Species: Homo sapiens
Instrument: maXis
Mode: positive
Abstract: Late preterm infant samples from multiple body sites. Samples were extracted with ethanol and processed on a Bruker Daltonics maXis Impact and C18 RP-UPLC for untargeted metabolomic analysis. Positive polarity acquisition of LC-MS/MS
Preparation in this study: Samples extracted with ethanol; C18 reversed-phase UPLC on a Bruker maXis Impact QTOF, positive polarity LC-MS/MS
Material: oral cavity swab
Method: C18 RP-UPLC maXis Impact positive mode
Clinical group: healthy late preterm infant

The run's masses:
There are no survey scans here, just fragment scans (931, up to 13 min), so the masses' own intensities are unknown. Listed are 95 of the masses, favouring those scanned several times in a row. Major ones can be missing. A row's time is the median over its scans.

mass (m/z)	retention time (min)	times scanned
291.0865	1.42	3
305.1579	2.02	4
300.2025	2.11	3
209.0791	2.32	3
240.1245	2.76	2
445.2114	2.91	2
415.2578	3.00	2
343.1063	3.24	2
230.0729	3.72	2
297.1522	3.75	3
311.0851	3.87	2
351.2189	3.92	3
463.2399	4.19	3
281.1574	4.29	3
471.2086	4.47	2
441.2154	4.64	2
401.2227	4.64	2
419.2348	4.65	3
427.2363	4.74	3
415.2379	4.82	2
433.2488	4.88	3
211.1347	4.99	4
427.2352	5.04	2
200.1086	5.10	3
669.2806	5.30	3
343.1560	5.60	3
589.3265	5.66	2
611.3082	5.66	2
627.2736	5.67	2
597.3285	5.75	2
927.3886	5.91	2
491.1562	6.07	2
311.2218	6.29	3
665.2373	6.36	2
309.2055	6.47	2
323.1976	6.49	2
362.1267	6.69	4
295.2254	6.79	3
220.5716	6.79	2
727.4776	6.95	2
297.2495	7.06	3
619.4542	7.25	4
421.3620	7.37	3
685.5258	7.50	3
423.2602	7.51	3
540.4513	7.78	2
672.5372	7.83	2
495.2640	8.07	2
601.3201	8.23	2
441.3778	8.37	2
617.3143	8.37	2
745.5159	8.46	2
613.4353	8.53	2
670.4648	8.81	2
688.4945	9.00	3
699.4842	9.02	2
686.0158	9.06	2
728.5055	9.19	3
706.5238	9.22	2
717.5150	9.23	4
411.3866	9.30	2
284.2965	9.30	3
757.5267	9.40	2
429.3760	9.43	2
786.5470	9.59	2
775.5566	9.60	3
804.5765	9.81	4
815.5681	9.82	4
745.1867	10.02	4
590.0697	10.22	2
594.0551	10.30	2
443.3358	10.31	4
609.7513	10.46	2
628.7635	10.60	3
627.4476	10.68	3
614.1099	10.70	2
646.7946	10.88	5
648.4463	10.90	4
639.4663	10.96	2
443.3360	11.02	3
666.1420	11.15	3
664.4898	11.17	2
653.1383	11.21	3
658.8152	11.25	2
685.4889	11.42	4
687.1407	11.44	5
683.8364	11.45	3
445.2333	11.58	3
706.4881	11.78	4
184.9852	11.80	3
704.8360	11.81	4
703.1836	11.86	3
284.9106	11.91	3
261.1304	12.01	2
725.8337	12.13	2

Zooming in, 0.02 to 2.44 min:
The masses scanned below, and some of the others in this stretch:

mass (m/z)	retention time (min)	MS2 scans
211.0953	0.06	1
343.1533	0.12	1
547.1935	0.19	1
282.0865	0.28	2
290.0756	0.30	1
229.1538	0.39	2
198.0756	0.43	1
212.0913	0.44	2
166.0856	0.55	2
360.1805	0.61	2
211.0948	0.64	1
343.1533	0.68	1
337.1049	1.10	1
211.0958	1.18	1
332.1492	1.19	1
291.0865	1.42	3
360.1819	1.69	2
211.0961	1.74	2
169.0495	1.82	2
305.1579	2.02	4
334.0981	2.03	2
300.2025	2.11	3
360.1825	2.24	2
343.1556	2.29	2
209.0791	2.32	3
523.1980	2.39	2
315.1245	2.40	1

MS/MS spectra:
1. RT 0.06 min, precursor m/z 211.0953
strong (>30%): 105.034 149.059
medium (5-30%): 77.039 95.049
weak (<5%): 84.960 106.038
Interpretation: Likely 2-(2-Hydroxyethoxy)ethyl benzoate, O=C(OCCOCCO)c1ccccc1 (C11H14O4, [M+H]+). Likely class: Benzene and substituted derivatives.
Ranked candidates for C11H14O4 [M+H]+: 74% 2-(2-Hydroxyethoxy)ethyl benzoate, O=C(OCCOCCO)c1ccccc1; 26% other
Peaks: 77.039 C6H5+ phenyl; 95.049 C6H7O+; 105.034 C7H5O+ benzoyl; 149.059 C9H9O2+ (*CCOC(=O)c1ccccc1)

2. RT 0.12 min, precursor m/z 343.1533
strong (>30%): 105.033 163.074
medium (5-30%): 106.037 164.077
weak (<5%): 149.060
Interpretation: [M+H]+ of C20H22O5; best candidate, uncertain: Di(propylene glycol) dibenzoate, CC(COCC(C)OC(=O)c1ccccc1)OC(=O)c1ccccc1. Likely class: Benzene and substituted derivatives.
Ranked candidates for C20H22O5 [M+H]+: 61% Di(propylene glycol) dibenzoate, CC(COCC(C)OC(=O)c1ccccc1)OC(=O)c1ccccc1; 11% 2-(2-benzoyloxypropoxy)propyl benzoate, CC(COC(=O)c1ccccc1)OCC(C)OC(=O)c1ccccc1; 10% 3-(3-benzoyloxypropoxy)propyl benzoate, O=C(OCCCOCCCOC(=O)c1ccccc1)c1ccccc1; 9% 2-(1-benzoyloxypropan-2-yloxy)propyl benzoate, CC(COC(=O)c1ccccc1)OC(C)COC(=O)c1ccccc1; 9% other
Peaks: 105.033 C7H5O+; 163.074 C10H11O2+

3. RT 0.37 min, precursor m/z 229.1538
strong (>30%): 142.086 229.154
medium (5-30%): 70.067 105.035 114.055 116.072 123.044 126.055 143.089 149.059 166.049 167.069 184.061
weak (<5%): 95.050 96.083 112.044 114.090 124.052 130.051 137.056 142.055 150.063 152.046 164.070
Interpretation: Ion formula probably C11H21N2O3+. A better scan would help confirm this.
Peaks: 70.067 C4H8N+; 95.050 C6H7O+; 96.083 C6H10N+; 105.035 C7H5O+; 114.055 C5H8NO2+; 114.090 C6H12NO+; 116.072 C5H10NO2+; 123.044 C7H7O2+; 126.055 C6H8NO2+; 130.051 C5H8NO3+ (loss of C6H13N); 142.086 C7H12NO2+ (loss of C4H9NO); 229.154 C11H21N2O3+ (precursor)

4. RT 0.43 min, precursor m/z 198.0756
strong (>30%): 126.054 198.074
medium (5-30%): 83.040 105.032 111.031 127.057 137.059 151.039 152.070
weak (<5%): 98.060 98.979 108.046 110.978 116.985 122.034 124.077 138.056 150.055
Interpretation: Ion formula probably C9H12NO4+.
Peaks: 98.060 C5H8NO+; 105.032 C7H5O+ (loss of C2H7NO3); 108.046 C6H6NO+ (loss of C3H6O3); 124.077 C7H10NO+ (loss of C2H2O3); 126.054 C6H8NO2+ (loss of C3H4O2); 137.059 C8H9O2+ (loss of CH3NO2); 138.056 C7H8NO2+ (loss of C2H4O2); 150.055 C8H8NO2+ (loss of CH4O2); 151.039 C8H7O3+ (loss of CH5NO); 152.070 C8H10NO2+ (loss of CH2O2); 198.074 C9H12NO4+ (precursor)

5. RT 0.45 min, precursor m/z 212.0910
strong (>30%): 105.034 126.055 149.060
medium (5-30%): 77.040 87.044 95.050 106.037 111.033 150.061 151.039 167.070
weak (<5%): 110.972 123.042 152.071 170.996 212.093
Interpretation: Ion formula probably C10H14NO4+. A better scan would help confirm this.
Peaks: 77.040 C6H5+; 87.044 C4H7O2+; 95.050 C6H7O+; 105.034 C7H5O+; 126.055 C6H8NO2+ (loss of C4H6O2); 149.060 C9H9O2+ (loss of CH5NO2); 151.039 C8H7O3+ (loss of C2H7NO); 167.070 C9H11O3+ (loss of CH3NO); 212.093 C10H14NO4+ (precursor)

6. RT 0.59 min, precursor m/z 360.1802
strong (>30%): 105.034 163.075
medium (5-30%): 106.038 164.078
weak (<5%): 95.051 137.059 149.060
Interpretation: [M+NH4]+ of C20H22O5; best candidate, uncertain: Di(propylene glycol) dibenzoate, CC(COCC(C)OC(=O)c1ccccc1)OC(=O)c1ccccc1. Likely class: Benzene and substituted derivatives.
Ranked candidates for C20H22O5 [M+NH4]+: 63% Di(propylene glycol) dibenzoate, CC(COCC(C)OC(=O)c1ccccc1)OC(=O)c1ccccc1; 14% 2-(2-benzoyloxypropoxy)propyl benzoate, CC(COC(=O)c1ccccc1)OCC(C)OC(=O)c1ccccc1; 6% 2-(1-benzoyloxypropan-2-yloxy)propyl benzoate, CC(COC(=O)c1ccccc1)OC(C)COC(=O)c1ccccc1; 4% 3-(3-benzoyloxypropoxy)propyl benzoate, O=C(OCCCOCCCOC(=O)c1ccccc1)c1ccccc1; 13% other
Peaks: 105.034 C7H5O+; 149.060 C9H9O2+; 163.075 C10H11O2+

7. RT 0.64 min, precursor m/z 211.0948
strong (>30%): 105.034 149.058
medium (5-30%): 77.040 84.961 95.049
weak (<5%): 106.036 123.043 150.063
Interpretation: Likely 2-(2-Hydroxyethoxy)ethyl benzoate, O=C(OCCOCCO)c1ccccc1 (C11H14O4, [M+H]+).
Ranked candidates for C11H14O4 [M+H]+: 75% 2-(2-Hydroxyethoxy)ethyl benzoate, O=C(OCCOCCO)c1ccccc1; 25% other
Peaks: 77.040 C6H5+ phenyl; 95.049 C6H7O+; 105.034 C7H5O+ benzoyl; 149.058 C9H9O2+ (*CCOC(=O)c1ccccc1)

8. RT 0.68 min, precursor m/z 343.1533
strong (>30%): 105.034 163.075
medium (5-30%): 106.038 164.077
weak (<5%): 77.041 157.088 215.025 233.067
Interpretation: [M+H]+ of C20H22O5; best candidate, uncertain: Di(propylene glycol) dibenzoate, CC(COCC(C)OC(=O)c1ccccc1)OC(=O)c1ccccc1.
Ranked candidates for C20H22O5 [M+H]+: 61% Di(propylene glycol) dibenzoate, CC(COCC(C)OC(=O)c1ccccc1)OC(=O)c1ccccc1; 11% 2-(2-benzoyloxypropoxy)propyl benzoate, CC(COC(=O)c1ccccc1)OCC(C)OC(=O)c1ccccc1; 10% 3-(3-benzoyloxypropoxy)propyl benzoate, O=C(OCCCOCCCOC(=O)c1ccccc1)c1ccccc1; 9% 2-(1-benzoyloxypropan-2-yloxy)propyl benzoate, CC(COC(=O)c1ccccc1)OC(C)COC(=O)c1ccccc1; 9% other
Peaks: 105.034 C7H5O+; 163.075 C10H11O2+

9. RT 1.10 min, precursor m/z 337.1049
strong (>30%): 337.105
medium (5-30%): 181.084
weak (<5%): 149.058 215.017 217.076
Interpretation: Ion formula probably C18H18NaO5+. A better scan would help confirm this.

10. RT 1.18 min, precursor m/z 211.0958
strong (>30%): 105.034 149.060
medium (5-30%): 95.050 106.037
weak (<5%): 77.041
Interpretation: Likely 2-(2-Hydroxyethoxy)ethyl benzoate, O=C(OCCOCCO)c1ccccc1 (C11H14O4, [M+H]+). Likely class: Benzene and substituted derivatives.
Ranked candidates for C11H14O4 [M+H]+: 75% 2-(2-Hydroxyethoxy)ethyl benzoate, O=C(OCCOCCO)c1ccccc1; 25% other
Peaks: 95.050 C6H7O+; 105.034 C7H5O+ benzoyl; 149.060 C9H9O2+ (*CCOC(=O)c1ccccc1)

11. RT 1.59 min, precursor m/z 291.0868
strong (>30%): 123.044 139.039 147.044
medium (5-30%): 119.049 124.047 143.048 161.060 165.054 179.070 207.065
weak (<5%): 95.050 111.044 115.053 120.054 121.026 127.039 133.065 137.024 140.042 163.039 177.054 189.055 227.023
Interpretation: Likely epicatechin, Oc1cc(O)c2c(c1)OC(c1ccc(O)c(O)c1)C(O)C2 (C15H14O6, [M+H]+). Likely class: Flavonoids.
Ranked candidates for C15H14O6 [M+H]+: 82% epicatechin, Oc1cc(O)c2c(c1)OC(c1ccc(O)c(O)c1)C(O)C2; 18% other
Peaks: 119.049 C8H7O+; 123.044 C7H7O2+; 139.039 C7H7O3+; 143.048 C10H7O+; 147.044 C9H7O2+; 161.060 C10H9O2+; 165.054 C9H9O3+; 179.070 C10H11O3+; 207.065 C11H11O4+ (loss of C4H4O2)

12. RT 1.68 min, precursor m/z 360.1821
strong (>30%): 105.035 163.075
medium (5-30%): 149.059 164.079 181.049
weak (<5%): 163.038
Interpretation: [M+NH4]+ of C20H22O5; best candidate, uncertain: Di(propylene glycol) dibenzoate, CC(COCC(C)OC(=O)c1ccccc1)OC(=O)c1ccccc1. Likely class: Benzene and substituted derivatives.
Ranked candidates for C20H22O5 [M+NH4]+: 62% Di(propylene glycol) dibenzoate, CC(COCC(C)OC(=O)c1ccccc1)OC(=O)c1ccccc1; 14% 2-(2-benzoyloxypropoxy)propyl benzoate, CC(COC(=O)c1ccccc1)OCC(C)OC(=O)c1ccccc1; 6% 2-(1-benzoyloxypropan-2-yloxy)propyl benzoate, CC(COC(=O)c1ccccc1)OC(C)COC(=O)c1ccccc1; 4% 3-(3-benzoyloxypropoxy)propyl benzoate, O=C(OCCCOCCCOC(=O)c1ccccc1)c1ccccc1; 14% other
Peaks: 105.035 C7H5O+; 149.059 C9H9O2+; 163.038 C9H7O3+; 163.075 C10H11O2+; 181.049 C9H9O4+

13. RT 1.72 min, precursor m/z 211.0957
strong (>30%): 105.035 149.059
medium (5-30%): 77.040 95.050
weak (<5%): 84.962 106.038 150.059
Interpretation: Likely 2-(2-Hydroxyethoxy)ethyl benzoate, O=C(OCCOCCO)c1ccccc1 (C11H14O4, [M+H]+).
Ranked candidates for C11H14O4 [M+H]+: 74% 2-(2-Hydroxyethoxy)ethyl benzoate, O=C(OCCOCCO)c1ccccc1; 26% other
Peaks: 77.040 C6H5+ phenyl; 95.050 C6H7O+; 105.035 C7H5O+ benzoyl; 149.059 C9H9O2+ (*CCOC(=O)c1ccccc1)

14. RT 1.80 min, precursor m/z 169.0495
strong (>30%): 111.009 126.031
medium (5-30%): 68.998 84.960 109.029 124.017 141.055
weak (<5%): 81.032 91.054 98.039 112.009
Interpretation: [M+H]+ of C8H8O4; best candidate, uncertain: 2,6-Dimethoxyquinone, COC1=CC(=O)C=C(OC)C1=O.
Ranked candidates for C8H8O4 [M+H]+: 60% 2,6-Dimethoxyquinone, COC1=CC(=O)C=C(OC)C1=O; 14% 2,5-Dimethoxy-1,4-benzoquinone, COC1=CC(=O)C(OC)=CC1=O; 5% 4,5-dimethoxycyclohexa-3,5-diene-1,2-dione, COC1=CC(=O)C(=O)C=C1OC; 4% 3,5-dimethoxycyclohexa-3,5-diene-1,2-dione, COC1=CC(=O)C(=O)C(OC)=C1; 17% other
Peaks: 68.998 C3HO2+; 91.054 C7H7+ (loss of CH2O4); 109.029 C6H5O2+ (loss of C2H4O2); 111.009 C5H3O3+ (loss of C3H6O); 141.055 C7H9O3+ (loss of CO)

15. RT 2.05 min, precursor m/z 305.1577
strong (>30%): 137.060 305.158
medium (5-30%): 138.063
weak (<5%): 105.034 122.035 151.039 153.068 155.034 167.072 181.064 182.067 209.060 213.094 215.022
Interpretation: Likely Hexaethylene glycol, OCCOCCOCCOCCOCCOCCO (C12H26O7, [M+Na]+). This ion alone may not settle the call.
Peaks: 105.034 C7H5O+; 137.060 C8H9O2+; 305.158 C12H26NaO7+ (precursor)

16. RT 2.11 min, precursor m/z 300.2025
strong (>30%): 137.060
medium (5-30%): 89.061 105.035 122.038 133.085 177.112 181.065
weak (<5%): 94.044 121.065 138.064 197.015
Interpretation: Likely Hexaethylene glycol, OCCOCCOCCOCCOCCOCCO (C12H26O7, [M+NH4]+). Likely class: Organooxygen compounds.
Ranked candidates for C12H26O7 [M+NH4]+: 85% Hexaethylene glycol, OCCOCCOCCOCCOCCOCCO; 15% other
Peaks: 89.061 C4H9O2+ (*CCOCCO); 105.035 C7H5O+; 121.065 C8H9O+; 133.085 C6H13O3+ (*CCOCCOCCO); 137.060 C8H9O2+

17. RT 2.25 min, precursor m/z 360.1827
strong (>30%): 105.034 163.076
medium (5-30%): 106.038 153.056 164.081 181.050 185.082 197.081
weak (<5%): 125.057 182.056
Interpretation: [M+NH4]+ of C20H22O5; best candidate, uncertain: Di(propylene glycol) dibenzoate, CC(COCC(C)OC(=O)c1ccccc1)OC(=O)c1ccccc1. Likely class: Benzene and substituted derivatives.
Ranked candidates for C20H22O5 [M+NH4]+: 61% Di(propylene glycol) dibenzoate, CC(COCC(C)OC(=O)c1ccccc1)OC(=O)c1ccccc1; 14% 2-(2-benzoyloxypropoxy)propyl benzoate, CC(COC(=O)c1ccccc1)OCC(C)OC(=O)c1ccccc1; 6% 2-(1-benzoyloxypropan-2-yloxy)propyl benzoate, CC(COC(=O)c1ccccc1)OC(C)COC(=O)c1ccccc1; 4% 3-(3-benzoyloxypropoxy)propyl benzoate, O=C(OCCCOCCCOC(=O)c1ccccc1)c1ccccc1; 15% other
Peaks: 105.034 C7H5O+; 153.056 C8H9O3+; 163.076 C10H11O2+; 181.050 C9H9O4+; 185.082 C9H13O4+; 197.081 C10H13O4+

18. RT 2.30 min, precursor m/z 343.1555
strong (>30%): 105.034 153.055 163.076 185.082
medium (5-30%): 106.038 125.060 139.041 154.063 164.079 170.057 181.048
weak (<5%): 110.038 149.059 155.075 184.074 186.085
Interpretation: [M+H]+ of C20H22O5; probably Di(propylene glycol) dibenzoate, CC(COCC(C)OC(=O)c1ccccc1)OC(=O)c1ccccc1 or a near isomer.
Ranked candidates for C20H22O5 [M+H]+: 41% Di(propylene glycol) dibenzoate, CC(COCC(C)OC(=O)c1ccccc1)OC(=O)c1ccccc1; 19% 2-(2-benzoyloxypropoxy)propyl benzoate, CC(COC(=O)c1ccccc1)OCC(C)OC(=O)c1ccccc1; 9% 3-(3-benzoyloxypropoxy)propyl benzoate, O=C(OCCCOCCCOC(=O)c1ccccc1)c1ccccc1; 7% 2-(1-benzoyloxypropan-2-yloxy)propyl benzoate, CC(COC(=O)c1ccccc1)OC(C)COC(=O)c1ccccc1; 24% other
Peaks: 105.034 C7H5O+; 125.060 C7H9O2+; 139.041 C7H7O3+; 153.055 C8H9O3+; 163.076 C10H11O2+; 181.048 C9H9O4+; 185.082 C9H13O4+

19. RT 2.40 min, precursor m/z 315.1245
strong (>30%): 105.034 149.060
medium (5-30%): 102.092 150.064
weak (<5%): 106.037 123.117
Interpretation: [M+H]+ of C18H18O5; probably Diethylene glycol dibenzoate, O=C(OCCOCCOC(=O)c1ccccc1)c1ccccc1 or a near isomer.
Ranked candidates for C18H18O5 [M+H]+: 48% Diethylene glycol dibenzoate, O=C(OCCOCCOC(=O)c1ccccc1)c1ccccc1; 52% other
Peaks: 105.034 C7H5O+; 149.060 C9H9O2+

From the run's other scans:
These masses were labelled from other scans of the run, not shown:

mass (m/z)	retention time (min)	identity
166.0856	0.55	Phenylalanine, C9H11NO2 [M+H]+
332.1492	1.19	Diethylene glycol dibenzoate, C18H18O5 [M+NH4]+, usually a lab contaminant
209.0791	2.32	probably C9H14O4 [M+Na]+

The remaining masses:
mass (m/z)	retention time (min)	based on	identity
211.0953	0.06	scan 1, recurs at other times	likely 2-(2-Hydroxyethoxy)ethyl benzoate, C11H14O4 [M+H]+, usually a lab contaminant (perhaps background, or a peak's tail)
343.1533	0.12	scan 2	tentatively Di(propylene glycol) dibenzoate, C20H22O5 [M+H]+, usually a lab contaminant
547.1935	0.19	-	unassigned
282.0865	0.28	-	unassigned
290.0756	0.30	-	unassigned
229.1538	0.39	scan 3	tentatively C11H21N2O3+
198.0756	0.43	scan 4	tentatively C9H12NO4+
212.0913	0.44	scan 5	tentatively C10H14NO4+
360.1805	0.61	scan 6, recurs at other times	tentatively Di(propylene glycol) dibenzoate, C20H22O5 [M+NH4]+, usually a lab contaminant (perhaps background, or a peak's tail)
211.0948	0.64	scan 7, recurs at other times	likely 2-(2-Hydroxyethoxy)ethyl benzoate, C11H14O4 [M+H]+, usually a lab contaminant (perhaps background, or a peak's tail)
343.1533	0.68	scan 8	tentatively Di(propylene glycol) dibenzoate, C20H22O5 [M+H]+, usually a lab contaminant
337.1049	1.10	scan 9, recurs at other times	tentatively C18H18NaO5+ (perhaps background, or a peak's tail)
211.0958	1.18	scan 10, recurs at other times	likely 2-(2-Hydroxyethoxy)ethyl benzoate, C11H14O4 [M+H]+, usually a lab contaminant (perhaps background, or a peak's tail)
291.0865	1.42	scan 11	likely epicatechin, C15H14O6 [M+H]+
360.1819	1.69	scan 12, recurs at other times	tentatively Di(propylene glycol) dibenzoate, C20H22O5 [M+NH4]+, usually a lab contaminant (perhaps background, or a peak's tail)
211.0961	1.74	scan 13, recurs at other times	likely 2-(2-Hydroxyethoxy)ethyl benzoate, C11H14O4 [M+H]+, usually a lab contaminant (perhaps background, or a peak's tail)
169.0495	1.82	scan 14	tentatively 2,6-Dimethoxyquinone, C8H8O4 [M+H]+
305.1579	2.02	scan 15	likely Hexaethylene glycol, C12H26O7 [M+Na]+, usually a lab contaminant
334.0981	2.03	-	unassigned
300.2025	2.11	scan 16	likely Hexaethylene glycol, C12H26O7 [M+NH4]+, usually a lab contaminant
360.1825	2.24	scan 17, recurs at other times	tentatively Di(propylene glycol) dibenzoate, C20H22O5 [M+NH4]+, usually a lab contaminant (perhaps background, or a peak's tail)
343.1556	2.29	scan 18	likely Di(propylene glycol) dibenzoate or an isomer, C20H22O5 [M+H]+, usually a lab contaminant
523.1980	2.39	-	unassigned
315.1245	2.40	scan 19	likely Diethylene glycol dibenzoate or an isomer, C18H18O5 [M+H]+, usually a lab contaminant